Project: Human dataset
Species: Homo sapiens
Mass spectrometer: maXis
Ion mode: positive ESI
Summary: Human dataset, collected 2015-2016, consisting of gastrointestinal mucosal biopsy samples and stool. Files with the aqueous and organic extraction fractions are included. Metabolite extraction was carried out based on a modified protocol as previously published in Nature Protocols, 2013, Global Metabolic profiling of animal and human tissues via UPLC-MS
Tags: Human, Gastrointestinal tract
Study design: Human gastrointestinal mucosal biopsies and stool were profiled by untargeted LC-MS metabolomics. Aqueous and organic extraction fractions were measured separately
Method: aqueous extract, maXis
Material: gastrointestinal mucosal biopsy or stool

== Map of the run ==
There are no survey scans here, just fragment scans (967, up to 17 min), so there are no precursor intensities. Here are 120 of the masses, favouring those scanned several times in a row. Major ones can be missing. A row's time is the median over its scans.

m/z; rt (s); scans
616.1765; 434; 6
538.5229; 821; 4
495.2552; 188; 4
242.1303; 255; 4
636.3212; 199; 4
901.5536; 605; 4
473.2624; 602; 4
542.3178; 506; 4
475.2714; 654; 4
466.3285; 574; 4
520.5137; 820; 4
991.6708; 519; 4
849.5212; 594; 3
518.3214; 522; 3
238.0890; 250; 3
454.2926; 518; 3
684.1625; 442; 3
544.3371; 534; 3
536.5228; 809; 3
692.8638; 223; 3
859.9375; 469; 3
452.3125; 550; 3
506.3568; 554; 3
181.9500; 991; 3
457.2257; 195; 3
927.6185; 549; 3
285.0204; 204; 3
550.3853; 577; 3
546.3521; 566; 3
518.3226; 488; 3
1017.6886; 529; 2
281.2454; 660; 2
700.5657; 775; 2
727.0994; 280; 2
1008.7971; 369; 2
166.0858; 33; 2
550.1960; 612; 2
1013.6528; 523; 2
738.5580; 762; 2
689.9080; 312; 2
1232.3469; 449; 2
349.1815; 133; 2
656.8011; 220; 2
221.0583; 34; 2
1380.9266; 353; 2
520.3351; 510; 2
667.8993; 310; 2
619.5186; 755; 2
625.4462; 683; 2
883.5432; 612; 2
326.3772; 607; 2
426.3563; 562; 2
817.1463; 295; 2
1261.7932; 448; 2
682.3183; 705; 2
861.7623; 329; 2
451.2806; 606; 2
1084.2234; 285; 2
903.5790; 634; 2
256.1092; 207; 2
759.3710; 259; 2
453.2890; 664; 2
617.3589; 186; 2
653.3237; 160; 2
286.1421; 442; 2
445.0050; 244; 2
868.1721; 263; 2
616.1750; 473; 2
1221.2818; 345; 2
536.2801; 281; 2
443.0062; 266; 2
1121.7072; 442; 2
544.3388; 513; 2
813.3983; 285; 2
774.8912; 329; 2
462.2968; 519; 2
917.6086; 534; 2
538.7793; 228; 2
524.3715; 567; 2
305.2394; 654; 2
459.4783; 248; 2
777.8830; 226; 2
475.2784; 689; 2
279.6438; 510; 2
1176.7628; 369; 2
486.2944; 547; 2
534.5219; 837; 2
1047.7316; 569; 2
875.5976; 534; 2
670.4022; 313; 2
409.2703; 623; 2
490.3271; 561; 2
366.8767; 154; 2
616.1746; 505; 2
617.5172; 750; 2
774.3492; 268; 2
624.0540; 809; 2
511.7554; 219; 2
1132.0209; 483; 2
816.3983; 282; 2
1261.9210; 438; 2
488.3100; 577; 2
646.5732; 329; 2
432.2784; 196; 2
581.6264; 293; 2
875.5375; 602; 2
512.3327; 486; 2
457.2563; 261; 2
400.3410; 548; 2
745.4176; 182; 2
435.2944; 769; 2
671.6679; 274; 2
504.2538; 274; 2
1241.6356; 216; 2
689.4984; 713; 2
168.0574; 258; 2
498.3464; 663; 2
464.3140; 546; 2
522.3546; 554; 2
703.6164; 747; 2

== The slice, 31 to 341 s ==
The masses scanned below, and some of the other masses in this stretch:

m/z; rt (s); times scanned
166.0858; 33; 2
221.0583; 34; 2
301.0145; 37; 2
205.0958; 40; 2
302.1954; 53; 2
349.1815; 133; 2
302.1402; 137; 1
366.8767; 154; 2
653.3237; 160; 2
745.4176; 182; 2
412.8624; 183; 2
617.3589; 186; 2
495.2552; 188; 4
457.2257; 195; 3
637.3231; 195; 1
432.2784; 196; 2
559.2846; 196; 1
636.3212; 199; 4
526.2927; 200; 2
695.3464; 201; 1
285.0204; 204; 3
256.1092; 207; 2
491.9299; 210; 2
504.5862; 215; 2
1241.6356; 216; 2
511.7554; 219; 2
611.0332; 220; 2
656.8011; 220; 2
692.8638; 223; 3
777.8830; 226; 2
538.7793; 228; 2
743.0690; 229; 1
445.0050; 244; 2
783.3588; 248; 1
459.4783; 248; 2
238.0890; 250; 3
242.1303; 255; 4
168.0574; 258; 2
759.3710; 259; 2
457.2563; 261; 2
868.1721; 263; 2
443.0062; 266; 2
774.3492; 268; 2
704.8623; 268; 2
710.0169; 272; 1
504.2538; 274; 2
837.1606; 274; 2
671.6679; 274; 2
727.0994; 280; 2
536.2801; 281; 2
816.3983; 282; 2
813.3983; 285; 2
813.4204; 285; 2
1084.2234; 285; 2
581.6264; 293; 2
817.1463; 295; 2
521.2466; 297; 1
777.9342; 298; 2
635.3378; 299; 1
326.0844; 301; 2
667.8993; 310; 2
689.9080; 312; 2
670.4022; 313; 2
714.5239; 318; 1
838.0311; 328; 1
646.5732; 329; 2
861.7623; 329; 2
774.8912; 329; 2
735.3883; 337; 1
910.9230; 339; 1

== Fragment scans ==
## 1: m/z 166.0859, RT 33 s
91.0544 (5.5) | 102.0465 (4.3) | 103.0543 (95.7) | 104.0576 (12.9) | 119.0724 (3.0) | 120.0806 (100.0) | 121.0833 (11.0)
[M+H]+ of C9H11NO2: Phenylalanine, NC(Cc1ccccc1)C(=O)O.
Peak assignments:
- m/z 103.0543 C8H7+
- m/z 91.0544 C7H7+ benzyl/tropylium
Structure candidates for C9H11NO2 [M+H]+, most likely first:
- Phenylalanine, NC(Cc1ccccc1)C(=O)O 0.92
- none of these 0.08

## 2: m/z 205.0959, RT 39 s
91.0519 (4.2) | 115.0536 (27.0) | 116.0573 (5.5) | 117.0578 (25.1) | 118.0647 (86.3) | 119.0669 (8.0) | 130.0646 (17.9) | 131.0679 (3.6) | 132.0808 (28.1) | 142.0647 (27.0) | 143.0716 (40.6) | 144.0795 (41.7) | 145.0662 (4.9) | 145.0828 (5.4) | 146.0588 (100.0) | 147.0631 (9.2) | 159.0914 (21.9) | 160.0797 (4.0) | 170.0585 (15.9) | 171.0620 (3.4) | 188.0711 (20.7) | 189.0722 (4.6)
Level 2: Tryptophan | C11H12N2O2 | [M+H]+ | NC(Cc1c[nH]c2ccccc12)C(=O)O.
Peak assignments:
- m/z 188.0711 C11H10NO2+
- m/z 170.0585 C11H8NO+
- m/z 159.0914 C10H11N2+ tryptophan immonium
- m/z 146.0588 C9H8NO+
- m/z 144.0795 C10H10N+
- m/z 142.0647 C10H8N+
- m/z 132.0808 C9H10N+
- m/z 130.0646 C9H8N+ indolylmethyl (quinolinium)
- m/z 118.0647 C8H8N+
- m/z 115.0536 C9H7+
- m/z 91.0519 C2H7N2O2+

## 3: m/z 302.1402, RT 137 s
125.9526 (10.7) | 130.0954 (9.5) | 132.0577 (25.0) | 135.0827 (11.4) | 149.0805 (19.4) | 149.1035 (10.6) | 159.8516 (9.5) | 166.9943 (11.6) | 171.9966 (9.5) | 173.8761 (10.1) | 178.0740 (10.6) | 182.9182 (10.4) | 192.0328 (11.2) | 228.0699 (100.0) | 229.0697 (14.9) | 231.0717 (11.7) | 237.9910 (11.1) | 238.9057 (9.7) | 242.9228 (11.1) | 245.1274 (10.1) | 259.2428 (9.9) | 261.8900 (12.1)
Formula candidates: C14H24NO4S+ 0.10. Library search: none.

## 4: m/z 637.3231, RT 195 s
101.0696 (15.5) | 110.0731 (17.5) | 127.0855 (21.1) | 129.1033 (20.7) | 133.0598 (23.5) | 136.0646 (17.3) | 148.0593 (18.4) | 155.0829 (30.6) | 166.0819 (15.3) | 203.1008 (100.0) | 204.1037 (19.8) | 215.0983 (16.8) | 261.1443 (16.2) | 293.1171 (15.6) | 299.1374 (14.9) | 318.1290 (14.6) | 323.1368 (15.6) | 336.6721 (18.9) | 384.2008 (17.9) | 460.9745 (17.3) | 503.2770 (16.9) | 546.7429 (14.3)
Fragments with one fitting formula: 101.0696 C4H9N2O+. No confident formula. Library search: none.

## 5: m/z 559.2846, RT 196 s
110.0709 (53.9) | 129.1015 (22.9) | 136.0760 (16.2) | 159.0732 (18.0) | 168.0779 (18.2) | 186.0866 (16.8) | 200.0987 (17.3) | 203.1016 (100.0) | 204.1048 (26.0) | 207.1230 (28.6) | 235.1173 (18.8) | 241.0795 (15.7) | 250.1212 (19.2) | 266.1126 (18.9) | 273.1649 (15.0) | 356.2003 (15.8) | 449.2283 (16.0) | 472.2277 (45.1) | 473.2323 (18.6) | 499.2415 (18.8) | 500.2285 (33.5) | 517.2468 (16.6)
No confident formula. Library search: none.

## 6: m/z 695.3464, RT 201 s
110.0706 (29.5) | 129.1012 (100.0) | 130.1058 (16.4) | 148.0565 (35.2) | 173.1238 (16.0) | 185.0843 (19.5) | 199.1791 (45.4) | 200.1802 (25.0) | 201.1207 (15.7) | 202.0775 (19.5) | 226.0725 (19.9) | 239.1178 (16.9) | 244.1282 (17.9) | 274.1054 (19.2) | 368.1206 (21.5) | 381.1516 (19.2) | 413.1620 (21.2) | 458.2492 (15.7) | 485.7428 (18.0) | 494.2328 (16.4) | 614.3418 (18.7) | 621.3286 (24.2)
Formula only (level 4): C38H43FN8O4, [M+H]+.
Peak assignments:
- m/z 202.0775 C11H9FN3+
- m/z 200.1802 C12H23FN+
- m/z 199.1791 C11H23N2O+
- m/z 185.0843 C7H10FN4O+

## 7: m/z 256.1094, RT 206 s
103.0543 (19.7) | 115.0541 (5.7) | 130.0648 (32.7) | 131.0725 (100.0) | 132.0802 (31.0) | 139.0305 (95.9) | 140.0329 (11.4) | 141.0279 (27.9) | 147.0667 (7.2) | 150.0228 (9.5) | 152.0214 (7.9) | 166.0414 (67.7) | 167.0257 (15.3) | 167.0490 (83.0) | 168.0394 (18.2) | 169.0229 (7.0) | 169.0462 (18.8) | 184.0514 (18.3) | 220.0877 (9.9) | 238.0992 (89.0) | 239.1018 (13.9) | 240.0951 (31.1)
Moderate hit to Radafaxine, CC1NC(C)(C)COC1(O)c1cccc(Cl)c1; C13H18ClNO2 as [M+H]+. The formula is firmer than the structure. Class: Organoheterocyclic compounds / Oxazinanes.
Peak assignments:
- m/z 238.0992 C13H17ClNO+
- m/z 220.0877 C13H15ClN+
- m/z 184.0514 C9H11ClNO+
- m/z 167.0257 C9H8ClO+
- m/z 166.0414 C9H9ClN+
- m/z 139.0305 C8H8Cl+
- m/z 132.0802 C9H10N+
- m/z 130.0648 C9H8N+
- m/z 115.0541 C9H7+
- m/z 103.0543 C8H7+

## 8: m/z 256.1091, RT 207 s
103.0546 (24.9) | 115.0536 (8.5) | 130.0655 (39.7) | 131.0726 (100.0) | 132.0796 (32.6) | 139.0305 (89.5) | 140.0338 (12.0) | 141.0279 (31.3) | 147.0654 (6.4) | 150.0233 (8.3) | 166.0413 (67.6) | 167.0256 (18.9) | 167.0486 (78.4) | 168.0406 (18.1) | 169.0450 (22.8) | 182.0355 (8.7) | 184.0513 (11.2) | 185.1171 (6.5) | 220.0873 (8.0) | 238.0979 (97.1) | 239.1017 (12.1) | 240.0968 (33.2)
Tentative: Radafaxine (C13H18ClNO2, [M+H]+), CC1NC(C)(C)COC1(O)c1cccc(Cl)c1, or a close isomer.
Peak assignments:
- m/z 238.0979 C13H17ClNO+
- m/z 220.0873 C13H15ClN+
- m/z 184.0513 C9H11ClNO+
- m/z 182.0355 C9H9ClNO+
- m/z 167.0256 C9H8ClO+
- m/z 166.0413 C9H9ClN+
- m/z 139.0305 C8H8Cl+
- m/z 132.0796 C9H10N+
- m/z 130.0655 C9H8N+
- m/z 115.0536 C9H7+
- m/z 103.0546 C8H7+

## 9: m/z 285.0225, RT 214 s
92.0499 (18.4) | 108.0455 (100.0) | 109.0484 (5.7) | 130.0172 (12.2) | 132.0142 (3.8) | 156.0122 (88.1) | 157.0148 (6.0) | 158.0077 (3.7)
[M+H]+ of C10H9ClN4O2S: Sulfachloropyridazine, Nc1ccc(S(=O)(=O)Nc2ccc(Cl)nn2)cc1, or an isomer much like it. Likely class: Benzene and substituted derivatives.
Peak assignments:
- m/z 156.0122 C6H6NO2S+
- m/z 130.0172 C4H5ClN3+
- m/z 108.0455 C6H6NO+
- m/z 92.0499 C6H6N+
Structure candidates for C10H9ClN4O2S [M+H]+, most likely first:
- Sulfachloropyridazine, Nc1ccc(S(=O)(=O)Nc2ccc(Cl)nn2)cc1 0.42
- Sulfaclozine, Nc1ccc(S(=O)(=O)Nc2cncc(Cl)n2)cc1 0.06
- none of these 0.52

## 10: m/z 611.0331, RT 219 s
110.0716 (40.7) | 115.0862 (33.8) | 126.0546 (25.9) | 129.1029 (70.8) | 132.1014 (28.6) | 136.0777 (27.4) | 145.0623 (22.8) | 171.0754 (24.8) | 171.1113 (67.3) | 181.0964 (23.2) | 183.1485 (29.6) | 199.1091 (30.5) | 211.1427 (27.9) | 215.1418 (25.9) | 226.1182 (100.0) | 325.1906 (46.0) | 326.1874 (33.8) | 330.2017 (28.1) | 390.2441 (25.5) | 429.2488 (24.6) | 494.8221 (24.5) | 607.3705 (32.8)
Fragments with one fitting formula: 115.0862 C5H11N2O+. No confident formula. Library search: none.

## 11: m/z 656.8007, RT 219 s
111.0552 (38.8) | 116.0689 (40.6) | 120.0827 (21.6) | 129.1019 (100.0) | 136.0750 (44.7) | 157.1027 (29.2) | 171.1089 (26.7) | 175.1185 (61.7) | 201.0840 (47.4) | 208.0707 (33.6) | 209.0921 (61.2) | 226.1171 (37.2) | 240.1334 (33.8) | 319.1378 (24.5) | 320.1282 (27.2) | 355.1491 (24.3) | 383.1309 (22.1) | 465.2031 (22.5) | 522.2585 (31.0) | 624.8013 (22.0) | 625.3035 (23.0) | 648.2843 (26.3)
Fragments with one fitting formula: 116.0689 C5H10NO2+. No confident formula. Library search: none.

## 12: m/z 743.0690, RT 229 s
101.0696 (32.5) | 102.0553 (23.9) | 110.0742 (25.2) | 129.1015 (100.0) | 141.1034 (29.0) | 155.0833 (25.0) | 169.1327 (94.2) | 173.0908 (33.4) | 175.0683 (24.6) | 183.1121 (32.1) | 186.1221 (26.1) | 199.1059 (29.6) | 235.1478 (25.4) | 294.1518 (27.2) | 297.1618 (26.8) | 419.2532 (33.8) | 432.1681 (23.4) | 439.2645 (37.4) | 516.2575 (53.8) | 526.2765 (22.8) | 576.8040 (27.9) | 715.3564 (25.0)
Fragments with one fitting formula: 102.0553 C4H8NO2+, 101.0696 C4H9N2O+. No confident formula. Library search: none.

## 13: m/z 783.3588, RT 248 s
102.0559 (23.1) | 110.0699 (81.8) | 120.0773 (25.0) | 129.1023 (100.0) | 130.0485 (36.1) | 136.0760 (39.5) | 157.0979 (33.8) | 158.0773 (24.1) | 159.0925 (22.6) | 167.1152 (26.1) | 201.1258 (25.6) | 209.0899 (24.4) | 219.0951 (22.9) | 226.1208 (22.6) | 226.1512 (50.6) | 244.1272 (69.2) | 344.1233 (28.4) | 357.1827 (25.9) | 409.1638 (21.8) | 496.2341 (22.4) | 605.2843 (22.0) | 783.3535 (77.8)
Fragments with one fitting formula: 102.0559 C4H8NO2+. No confident formula. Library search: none.

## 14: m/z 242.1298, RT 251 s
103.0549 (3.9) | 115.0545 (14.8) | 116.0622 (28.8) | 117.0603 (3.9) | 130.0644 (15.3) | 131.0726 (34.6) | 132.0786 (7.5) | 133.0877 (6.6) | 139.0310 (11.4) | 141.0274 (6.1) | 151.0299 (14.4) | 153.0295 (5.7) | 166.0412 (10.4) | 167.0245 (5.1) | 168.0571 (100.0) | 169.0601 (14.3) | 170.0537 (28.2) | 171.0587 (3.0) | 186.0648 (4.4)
[M+H]+ of C13H20ClNO: threo-Dihydrobupropion, CC(NC(C)(C)C)C(O)c1cccc(Cl)c1. Likely class: Benzene and substituted derivatives.
Peak assignments:
- m/z 168.0571 C9H11ClN+
- m/z 139.0310 C8H8Cl+
- m/z 115.0545 C9H7+
Structure candidates for C13H20ClNO [M+H]+, most likely first:
- threo-Dihydrobupropion, CC(NC(C)(C)C)C(O)c1cccc(Cl)c1 0.93
- none of these 0.07

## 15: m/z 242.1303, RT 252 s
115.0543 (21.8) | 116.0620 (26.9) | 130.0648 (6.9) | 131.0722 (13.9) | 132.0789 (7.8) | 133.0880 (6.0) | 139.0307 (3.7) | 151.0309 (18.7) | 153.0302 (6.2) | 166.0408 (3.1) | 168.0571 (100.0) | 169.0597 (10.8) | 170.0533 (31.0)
[M+H]+ of C13H20ClNO: threo-Dihydrobupropion, CC(NC(C)(C)C)C(O)c1cccc(Cl)c1.
Peak assignments:
- m/z 168.0571 C9H11ClN+
- m/z 132.0789 C9H10N+
- m/z 115.0543 C9H7+
Structure candidates for C13H20ClNO [M+H]+, most likely first:
- threo-Dihydrobupropion, CC(NC(C)(C)C)C(O)c1cccc(Cl)c1 0.96
- none of these 0.04

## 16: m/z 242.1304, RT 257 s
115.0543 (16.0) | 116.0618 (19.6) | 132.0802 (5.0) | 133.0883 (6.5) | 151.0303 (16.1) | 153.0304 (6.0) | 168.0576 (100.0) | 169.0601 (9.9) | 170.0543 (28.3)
[M+H]+ of C13H20ClNO: threo-Dihydrobupropion, CC(NC(C)(C)C)C(O)c1cccc(Cl)c1.
Peak assignments:
- m/z 168.0576 C9H11ClN+
- m/z 132.0802 C9H10N+
- m/z 115.0543 C9H7+
Structure candidates for C13H20ClNO [M+H]+, most likely first:
- threo-Dihydrobupropion, CC(NC(C)(C)C)C(O)c1cccc(Cl)c1 0.92
- none of these 0.08

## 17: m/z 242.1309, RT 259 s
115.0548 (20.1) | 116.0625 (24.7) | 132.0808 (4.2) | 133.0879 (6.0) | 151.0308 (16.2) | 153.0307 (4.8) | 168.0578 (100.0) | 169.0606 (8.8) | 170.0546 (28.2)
[M+H]+ of C13H20ClNO: threo-Dihydrobupropion, CC(NC(C)(C)C)C(O)c1cccc(Cl)c1. Likely class: Benzene and substituted derivatives.
Peak assignments:
- m/z 168.0578 C9H11ClN+
- m/z 132.0808 C9H10N+
- m/z 115.0548 C9H7+
Structure candidates for C13H20ClNO [M+H]+, most likely first:
- threo-Dihydrobupropion, CC(NC(C)(C)C)C(O)c1cccc(Cl)c1 0.91
- none of these 0.09

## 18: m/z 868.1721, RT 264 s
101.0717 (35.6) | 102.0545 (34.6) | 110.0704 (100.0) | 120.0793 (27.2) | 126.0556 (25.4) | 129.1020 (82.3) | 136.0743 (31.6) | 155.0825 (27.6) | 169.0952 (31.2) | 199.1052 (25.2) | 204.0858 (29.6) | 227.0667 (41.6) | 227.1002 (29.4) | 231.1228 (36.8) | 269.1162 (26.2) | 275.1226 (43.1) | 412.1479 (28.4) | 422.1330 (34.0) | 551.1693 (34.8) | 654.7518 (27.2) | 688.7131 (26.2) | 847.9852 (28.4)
Fragments with one fitting formula: 102.0545 C4H8NO2+, 101.0717 C4H9N2O+. No confident formula. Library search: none.

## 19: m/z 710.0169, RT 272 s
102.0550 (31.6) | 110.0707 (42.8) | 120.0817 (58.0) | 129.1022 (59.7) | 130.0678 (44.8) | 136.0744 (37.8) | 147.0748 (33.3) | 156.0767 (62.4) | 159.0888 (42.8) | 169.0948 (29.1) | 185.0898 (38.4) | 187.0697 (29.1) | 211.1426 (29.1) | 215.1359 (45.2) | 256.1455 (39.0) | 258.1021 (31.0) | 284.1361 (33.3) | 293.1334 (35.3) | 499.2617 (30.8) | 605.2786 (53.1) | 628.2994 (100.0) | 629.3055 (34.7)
Fragments with one fitting formula: 147.0748 C5H11N2O3+, 102.0550 C4H8NO2+. No confident formula. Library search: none.

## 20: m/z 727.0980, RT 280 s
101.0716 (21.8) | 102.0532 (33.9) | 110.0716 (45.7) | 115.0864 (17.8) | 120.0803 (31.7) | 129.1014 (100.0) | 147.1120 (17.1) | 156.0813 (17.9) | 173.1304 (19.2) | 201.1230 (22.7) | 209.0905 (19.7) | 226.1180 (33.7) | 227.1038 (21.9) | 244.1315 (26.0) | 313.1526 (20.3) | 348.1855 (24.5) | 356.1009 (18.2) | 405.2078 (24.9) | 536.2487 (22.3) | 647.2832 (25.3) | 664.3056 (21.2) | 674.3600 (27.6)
Fragments with one fitting formula: 115.0864 C5H11N2O+, 102.0532 C4H8NO2+, 101.0716 C4H9N2O+. No confident formula. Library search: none.

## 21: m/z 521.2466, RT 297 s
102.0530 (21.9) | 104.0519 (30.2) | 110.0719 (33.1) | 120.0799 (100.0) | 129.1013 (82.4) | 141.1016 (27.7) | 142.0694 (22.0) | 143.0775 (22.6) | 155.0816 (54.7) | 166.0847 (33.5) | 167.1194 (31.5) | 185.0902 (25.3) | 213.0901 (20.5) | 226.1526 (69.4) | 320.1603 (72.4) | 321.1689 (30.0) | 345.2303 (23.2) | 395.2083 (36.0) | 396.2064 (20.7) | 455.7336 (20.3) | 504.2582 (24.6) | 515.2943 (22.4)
Fragments with one fitting formula: 167.1194 C9H15N2O+, 102.0530 C4H8NO2+. No confident formula. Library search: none.

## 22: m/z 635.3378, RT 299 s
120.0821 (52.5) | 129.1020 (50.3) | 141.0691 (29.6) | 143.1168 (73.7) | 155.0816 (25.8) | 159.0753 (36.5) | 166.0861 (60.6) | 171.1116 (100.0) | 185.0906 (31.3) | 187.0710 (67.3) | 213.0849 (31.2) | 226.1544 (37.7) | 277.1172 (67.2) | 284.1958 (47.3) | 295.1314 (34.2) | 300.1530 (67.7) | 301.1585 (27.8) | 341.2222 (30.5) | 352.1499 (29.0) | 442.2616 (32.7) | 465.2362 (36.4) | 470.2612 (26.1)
Ion C30H47N6O9+, likely [M+H]+ of C30H46N6O9; structure open.
Peak assignments:
- m/z 226.1544 C11H20N3O2+
- m/z 171.1116 C8H15N2O2+
- m/z 166.0861 C9H12NO2+
- m/z 159.0753 C6H11N2O3+
- m/z 155.0816 C7H11N2O2+
- m/z 143.1168 C7H15N2O+
- m/z 141.0691 C11H9+

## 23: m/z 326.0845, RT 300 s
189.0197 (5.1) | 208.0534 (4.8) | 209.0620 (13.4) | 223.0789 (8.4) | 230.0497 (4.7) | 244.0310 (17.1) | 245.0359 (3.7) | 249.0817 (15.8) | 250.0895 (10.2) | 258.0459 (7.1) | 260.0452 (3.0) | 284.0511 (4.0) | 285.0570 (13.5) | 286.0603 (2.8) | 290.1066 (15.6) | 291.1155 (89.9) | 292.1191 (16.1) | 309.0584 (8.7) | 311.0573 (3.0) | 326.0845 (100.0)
Putatively Midazolam (C18H13ClFN3, [M+H]+): Cc1ncc2n1-c1ccc(Cl)cc1C(c1ccccc1F)=NC2 Regioisomers cannot be ruled out by MS2.
Peak assignments:
- m/z 326.0845 precursor
- m/z 309.0584 C18H11ClFN2+
- m/z 290.1066 C18H13FN3+
- m/z 285.0570 C16H11ClFN2+
- m/z 258.0459 C15H10ClFN+
- m/z 249.0817 C16H10FN2+
- m/z 244.0310 C14H8ClFN+
- m/z 230.0497 C12H9ClN3+
- m/z 208.0534 C14H7FN+
- m/z 189.0197 C10H6ClN2+

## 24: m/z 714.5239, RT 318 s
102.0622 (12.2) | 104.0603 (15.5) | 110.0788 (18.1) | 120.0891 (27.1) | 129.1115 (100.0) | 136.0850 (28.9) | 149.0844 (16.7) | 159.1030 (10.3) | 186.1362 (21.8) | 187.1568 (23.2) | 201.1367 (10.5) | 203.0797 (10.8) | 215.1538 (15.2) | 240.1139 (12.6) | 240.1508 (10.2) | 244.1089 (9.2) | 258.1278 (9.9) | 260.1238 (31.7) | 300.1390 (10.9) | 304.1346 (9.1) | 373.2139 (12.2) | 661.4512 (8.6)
No confident formula. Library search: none.

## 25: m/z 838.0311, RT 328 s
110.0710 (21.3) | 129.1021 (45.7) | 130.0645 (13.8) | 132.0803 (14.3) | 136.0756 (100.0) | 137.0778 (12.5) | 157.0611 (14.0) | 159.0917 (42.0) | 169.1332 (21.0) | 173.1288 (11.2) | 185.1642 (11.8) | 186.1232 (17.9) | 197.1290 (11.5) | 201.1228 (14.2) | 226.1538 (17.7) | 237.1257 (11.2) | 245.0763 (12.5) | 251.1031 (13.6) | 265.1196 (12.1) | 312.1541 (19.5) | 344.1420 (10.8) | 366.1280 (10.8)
No confident formula. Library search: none.

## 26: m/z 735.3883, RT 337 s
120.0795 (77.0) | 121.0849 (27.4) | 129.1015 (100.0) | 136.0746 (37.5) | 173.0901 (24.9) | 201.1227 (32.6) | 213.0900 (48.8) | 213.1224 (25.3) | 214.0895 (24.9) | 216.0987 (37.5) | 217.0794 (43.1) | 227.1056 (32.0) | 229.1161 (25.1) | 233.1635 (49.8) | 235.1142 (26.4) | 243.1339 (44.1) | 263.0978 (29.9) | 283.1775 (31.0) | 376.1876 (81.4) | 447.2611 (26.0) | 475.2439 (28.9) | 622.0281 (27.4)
No confident formula. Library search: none.

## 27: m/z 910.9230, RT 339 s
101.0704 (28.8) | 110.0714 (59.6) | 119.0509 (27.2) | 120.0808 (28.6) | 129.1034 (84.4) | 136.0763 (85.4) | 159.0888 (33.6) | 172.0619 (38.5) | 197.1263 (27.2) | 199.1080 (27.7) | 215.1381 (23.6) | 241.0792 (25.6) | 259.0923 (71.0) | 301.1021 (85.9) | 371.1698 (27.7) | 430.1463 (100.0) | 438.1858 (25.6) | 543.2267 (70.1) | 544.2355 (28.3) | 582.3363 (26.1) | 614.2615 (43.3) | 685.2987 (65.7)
Fragments with one fitting formula: 101.0704 C4H9N2O+. No confident formula. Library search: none.

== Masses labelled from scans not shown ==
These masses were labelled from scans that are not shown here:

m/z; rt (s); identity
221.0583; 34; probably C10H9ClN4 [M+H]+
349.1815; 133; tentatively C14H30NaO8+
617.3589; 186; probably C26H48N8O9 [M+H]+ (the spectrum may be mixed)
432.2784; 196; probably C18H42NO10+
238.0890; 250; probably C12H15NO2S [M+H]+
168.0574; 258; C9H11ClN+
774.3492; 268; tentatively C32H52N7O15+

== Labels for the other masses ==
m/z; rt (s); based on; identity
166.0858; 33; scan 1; Phenylalanine, C9H11NO2 [M+H]+
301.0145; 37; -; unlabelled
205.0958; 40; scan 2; putatively Tryptophan, C11H12N2O2 [M+H]+
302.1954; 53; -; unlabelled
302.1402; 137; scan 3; unlabelled
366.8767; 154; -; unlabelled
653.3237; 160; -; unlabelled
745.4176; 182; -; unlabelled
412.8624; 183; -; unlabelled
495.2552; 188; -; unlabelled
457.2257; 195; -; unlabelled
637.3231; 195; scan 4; unlabelled
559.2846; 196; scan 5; unlabelled
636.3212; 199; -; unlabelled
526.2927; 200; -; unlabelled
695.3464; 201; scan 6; probably C38H43FN8O4 [M+H]+
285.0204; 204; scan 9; Sulfachloropyridazine or an isomer, C10H9ClN4O2S [M+H]+, often an added standard
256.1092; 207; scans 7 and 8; tentatively Radafaxine or an isomer, C13H18ClNO2 [M+H]+
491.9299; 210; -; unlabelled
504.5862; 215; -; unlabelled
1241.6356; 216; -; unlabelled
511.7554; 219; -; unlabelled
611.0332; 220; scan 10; unlabelled
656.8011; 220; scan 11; unlabelled
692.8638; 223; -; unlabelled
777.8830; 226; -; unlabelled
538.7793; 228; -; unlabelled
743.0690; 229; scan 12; unlabelled
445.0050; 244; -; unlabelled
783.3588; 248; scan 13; unlabelled
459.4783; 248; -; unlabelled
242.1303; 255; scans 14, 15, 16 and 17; threo-Dihydrobupropion, C13H20ClNO [M+H]+
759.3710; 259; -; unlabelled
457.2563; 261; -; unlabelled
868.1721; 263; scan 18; unlabelled
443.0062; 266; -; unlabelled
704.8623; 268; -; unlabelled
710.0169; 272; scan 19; unlabelled
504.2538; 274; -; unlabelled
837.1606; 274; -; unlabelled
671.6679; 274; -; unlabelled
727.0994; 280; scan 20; unlabelled
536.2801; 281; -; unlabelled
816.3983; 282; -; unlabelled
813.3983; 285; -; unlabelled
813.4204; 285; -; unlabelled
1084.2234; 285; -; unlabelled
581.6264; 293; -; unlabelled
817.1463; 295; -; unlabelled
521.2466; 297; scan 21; unlabelled
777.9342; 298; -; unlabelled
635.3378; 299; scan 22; probably C30H46N6O9 [M+H]+
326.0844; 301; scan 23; putatively Midazolam, C18H13ClFN3 [M+H]+
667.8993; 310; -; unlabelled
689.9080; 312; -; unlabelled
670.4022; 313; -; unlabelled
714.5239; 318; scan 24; unlabelled
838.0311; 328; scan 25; unlabelled
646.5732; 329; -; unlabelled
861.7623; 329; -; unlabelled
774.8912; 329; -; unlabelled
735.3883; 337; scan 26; unlabelled
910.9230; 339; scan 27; unlabelled